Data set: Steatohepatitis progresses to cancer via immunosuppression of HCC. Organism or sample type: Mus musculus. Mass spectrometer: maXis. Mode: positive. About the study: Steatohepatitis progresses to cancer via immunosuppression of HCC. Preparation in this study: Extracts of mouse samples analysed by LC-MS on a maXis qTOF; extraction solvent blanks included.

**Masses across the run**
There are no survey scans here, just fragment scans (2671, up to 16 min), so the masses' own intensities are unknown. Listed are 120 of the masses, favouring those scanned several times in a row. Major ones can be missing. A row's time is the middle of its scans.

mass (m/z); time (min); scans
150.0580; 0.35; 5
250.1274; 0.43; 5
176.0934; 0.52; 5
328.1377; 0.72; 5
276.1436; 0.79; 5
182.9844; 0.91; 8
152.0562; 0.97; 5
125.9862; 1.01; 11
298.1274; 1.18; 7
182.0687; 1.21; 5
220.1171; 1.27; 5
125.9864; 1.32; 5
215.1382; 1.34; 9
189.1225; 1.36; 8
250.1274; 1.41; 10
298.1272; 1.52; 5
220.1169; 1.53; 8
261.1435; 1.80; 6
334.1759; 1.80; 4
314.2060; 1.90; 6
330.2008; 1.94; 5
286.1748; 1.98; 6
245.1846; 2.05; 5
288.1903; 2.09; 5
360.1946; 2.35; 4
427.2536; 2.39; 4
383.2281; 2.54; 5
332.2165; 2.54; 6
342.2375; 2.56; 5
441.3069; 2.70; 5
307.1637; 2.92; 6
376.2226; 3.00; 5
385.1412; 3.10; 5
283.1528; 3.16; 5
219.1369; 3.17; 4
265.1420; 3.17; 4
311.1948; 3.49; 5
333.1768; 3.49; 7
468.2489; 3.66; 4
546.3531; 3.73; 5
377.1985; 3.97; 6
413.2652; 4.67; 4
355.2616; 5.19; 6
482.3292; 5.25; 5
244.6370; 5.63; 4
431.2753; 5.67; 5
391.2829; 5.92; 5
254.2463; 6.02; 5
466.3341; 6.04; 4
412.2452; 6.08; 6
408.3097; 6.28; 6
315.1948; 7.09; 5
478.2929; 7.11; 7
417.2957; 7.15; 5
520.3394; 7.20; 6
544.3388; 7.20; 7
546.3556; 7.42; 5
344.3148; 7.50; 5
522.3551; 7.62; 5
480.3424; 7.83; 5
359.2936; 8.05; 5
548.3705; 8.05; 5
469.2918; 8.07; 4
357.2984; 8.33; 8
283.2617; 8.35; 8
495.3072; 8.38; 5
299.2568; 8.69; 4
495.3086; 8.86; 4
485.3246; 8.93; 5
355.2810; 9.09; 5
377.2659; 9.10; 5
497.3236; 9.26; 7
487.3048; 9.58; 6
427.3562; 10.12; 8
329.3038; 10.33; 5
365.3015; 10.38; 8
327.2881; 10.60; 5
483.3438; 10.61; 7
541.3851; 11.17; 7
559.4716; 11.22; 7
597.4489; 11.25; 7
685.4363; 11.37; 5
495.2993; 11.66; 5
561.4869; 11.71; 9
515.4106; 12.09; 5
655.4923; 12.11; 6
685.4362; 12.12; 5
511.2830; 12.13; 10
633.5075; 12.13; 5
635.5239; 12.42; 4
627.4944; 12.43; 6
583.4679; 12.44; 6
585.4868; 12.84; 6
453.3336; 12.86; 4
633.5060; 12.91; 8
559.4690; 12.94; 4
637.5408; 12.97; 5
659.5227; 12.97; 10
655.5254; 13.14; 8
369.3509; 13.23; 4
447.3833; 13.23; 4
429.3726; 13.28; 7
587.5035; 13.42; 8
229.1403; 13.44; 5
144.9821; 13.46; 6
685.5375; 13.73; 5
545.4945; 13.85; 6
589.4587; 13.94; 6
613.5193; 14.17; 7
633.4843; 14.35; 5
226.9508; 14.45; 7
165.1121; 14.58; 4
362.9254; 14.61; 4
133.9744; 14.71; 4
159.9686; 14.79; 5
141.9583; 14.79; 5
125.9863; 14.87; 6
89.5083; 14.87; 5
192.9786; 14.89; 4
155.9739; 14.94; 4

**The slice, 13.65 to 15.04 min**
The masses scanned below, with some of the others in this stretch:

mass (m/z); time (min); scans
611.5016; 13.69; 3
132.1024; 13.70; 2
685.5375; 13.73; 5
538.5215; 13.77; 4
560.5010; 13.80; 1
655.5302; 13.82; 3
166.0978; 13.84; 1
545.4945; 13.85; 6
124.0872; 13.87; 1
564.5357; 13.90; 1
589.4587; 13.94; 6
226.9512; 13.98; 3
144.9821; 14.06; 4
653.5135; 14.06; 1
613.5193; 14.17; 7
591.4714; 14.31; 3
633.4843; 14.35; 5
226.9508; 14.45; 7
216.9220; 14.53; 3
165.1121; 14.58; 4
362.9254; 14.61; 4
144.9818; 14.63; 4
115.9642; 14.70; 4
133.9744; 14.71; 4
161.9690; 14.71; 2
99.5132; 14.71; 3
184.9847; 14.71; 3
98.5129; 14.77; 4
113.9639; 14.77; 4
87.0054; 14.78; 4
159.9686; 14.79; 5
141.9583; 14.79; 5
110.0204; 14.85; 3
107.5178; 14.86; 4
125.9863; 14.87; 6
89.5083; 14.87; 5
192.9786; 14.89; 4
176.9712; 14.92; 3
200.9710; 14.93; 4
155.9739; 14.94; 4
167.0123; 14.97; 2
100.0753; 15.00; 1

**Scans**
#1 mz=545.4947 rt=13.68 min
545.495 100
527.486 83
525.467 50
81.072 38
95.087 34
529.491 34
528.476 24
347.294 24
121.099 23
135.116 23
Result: Ion formula probably C36H65O3+. A better scan would help confirm this.

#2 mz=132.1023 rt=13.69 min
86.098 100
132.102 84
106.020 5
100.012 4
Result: Composition C6H14NO2+; not identified further.

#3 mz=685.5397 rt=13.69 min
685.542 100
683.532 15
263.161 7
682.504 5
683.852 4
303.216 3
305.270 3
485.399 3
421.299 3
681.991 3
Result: Unassigned.

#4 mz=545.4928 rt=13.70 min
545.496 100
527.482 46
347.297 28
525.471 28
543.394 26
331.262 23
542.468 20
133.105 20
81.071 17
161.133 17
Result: Ion formula probably C36H65O3+. A better scan would help confirm this.

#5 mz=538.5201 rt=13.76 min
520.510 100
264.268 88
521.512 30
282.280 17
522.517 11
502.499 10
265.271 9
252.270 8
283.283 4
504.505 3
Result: Cer 18:1;O2/16:0, C34H67NO3, [M+H]+; ceramide by its class-specific fragments.
Annotated peaks: 252.270 = C17H34N+ | 264.268 = C18H34N+ | 282.280 = C18H36NO+ | 502.499 = C34H64NO+ | 520.510 = C34H66NO2+

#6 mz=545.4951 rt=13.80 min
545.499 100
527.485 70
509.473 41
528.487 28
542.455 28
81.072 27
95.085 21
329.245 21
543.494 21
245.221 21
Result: Mass differences fit H2O to 527.485, 2 H2O to 509.473. Formula candidates: C36H65O3+, score 0.73. The first would be C36H64O3 as [M+H]+. Assuming C36H65O3+: fragment formulas: 527.485 C36H63O2+, 509.473 C36H61O+, 95.085 C7H11+.

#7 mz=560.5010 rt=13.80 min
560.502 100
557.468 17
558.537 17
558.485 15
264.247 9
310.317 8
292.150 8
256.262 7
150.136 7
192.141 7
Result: Appears at about the same time as scan 5, and together they fit one molecule, C34H67NO3, as [M+H]+ there and [M+Na]+ here. Going by this scan only: Composition C36H66NO3+; not identified further. A better scan would help confirm this.

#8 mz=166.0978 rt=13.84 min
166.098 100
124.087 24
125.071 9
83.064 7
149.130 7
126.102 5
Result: Ion formula probably C8H12N3O+. A better scan would help confirm this.
Annotated peaks: 124.087 = C6H10N3+ | 125.071 = C6H9N2O+ | 166.098 = C8H12N3O+ precursor

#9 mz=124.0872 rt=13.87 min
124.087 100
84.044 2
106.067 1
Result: Composition C6H10N3+; not identified further. A better scan would help confirm this.

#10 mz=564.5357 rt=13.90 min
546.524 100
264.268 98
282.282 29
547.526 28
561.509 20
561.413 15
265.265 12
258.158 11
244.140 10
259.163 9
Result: Cer 18:1;O2/18:1, C36H69NO3, [M+H]+; ceramide by its class-specific fragments. Double-bond positions are not determined.
Annotated peaks: 264.268 = C18H34N+ | 546.524 = C36H68NO2+

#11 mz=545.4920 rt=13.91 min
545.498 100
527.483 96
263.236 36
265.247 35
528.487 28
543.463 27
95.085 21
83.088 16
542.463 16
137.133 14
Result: Ion formula probably C36H65O3+.
Annotated peaks: 95.085 = C7H11+ | 137.133 = C10H17+ | 263.236 = C18H31O+ | 527.483 = C36H63O2+ | 545.498 = C36H65O3+ precursor

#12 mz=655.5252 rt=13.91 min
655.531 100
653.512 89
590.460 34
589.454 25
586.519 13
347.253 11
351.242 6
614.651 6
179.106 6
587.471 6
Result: Ion formula probably C42H71O5+. A better scan would help confirm this.

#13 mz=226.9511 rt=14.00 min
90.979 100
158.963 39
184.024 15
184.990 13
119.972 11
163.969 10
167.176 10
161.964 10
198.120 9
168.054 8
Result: Reads as salt cluster ion.

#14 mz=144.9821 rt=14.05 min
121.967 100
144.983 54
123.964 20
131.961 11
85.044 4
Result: Ion formula probably C5H2N2NaS+. A better scan would help confirm this. Much of the strong signal is not assigned to this ion.

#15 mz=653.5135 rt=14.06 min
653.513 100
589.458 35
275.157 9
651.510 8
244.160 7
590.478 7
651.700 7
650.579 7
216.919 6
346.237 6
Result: Ion formula probably C40H70NaO5+. This ion alone may not settle the call.

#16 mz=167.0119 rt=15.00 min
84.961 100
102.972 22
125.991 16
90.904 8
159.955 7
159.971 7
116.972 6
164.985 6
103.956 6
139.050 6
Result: Reads as inorganic or metal-containing ion. A better scan would help confirm this.

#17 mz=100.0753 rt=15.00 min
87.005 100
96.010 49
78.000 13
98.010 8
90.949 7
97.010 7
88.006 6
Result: Ion formula probably C5H10NO+. Much of the strong signal is not assigned to this ion.

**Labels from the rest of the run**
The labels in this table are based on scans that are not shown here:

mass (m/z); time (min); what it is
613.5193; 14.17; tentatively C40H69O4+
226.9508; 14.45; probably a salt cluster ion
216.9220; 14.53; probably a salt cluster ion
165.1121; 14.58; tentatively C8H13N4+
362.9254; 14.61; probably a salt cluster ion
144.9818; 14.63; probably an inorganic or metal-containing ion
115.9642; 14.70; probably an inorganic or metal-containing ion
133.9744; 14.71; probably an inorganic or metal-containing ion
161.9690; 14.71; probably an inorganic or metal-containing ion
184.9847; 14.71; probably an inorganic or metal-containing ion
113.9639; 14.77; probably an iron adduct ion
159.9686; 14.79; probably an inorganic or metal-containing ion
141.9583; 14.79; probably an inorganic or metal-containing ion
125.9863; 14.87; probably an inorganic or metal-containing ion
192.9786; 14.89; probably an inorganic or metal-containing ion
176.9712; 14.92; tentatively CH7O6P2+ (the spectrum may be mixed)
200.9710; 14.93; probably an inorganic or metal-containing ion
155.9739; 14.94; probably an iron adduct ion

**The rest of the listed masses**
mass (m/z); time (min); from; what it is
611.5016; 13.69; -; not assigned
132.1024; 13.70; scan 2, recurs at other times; probably C6H14NO2+ (perhaps background, or a peak's tail)
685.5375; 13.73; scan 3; not assigned
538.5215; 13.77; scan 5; Cer 18:1;O2/16:0, C34H67NO3 [M+H]+
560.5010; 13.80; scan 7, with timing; probably C36H66NO3+, though it may just be [M+Na]+ of the molecule that gives 538.5215 (Cer 18:1;O2/16:0)
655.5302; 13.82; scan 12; tentatively C42H71O5+
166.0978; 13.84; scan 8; tentatively C8H12N3O+
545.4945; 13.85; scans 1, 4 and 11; tentatively C36H65O3+
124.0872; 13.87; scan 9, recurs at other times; probably C6H10N3+ (perhaps background, or a peak's tail)
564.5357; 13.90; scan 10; Cer 18:1;O2/18:1, C36H69NO3 [M+H]+
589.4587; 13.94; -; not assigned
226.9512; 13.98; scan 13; probably a salt cluster ion
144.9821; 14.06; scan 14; tentatively C5H2N2NaS+ (the spectrum may be mixed)
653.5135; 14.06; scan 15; tentatively C40H70NaO5+
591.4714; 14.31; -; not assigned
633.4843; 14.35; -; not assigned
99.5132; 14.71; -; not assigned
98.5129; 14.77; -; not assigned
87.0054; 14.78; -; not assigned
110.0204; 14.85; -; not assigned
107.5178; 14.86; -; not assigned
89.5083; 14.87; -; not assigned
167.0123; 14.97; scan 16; probably an inorganic or metal-containing ion
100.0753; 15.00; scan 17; tentatively C5H10NO+ (the spectrum may be mixed)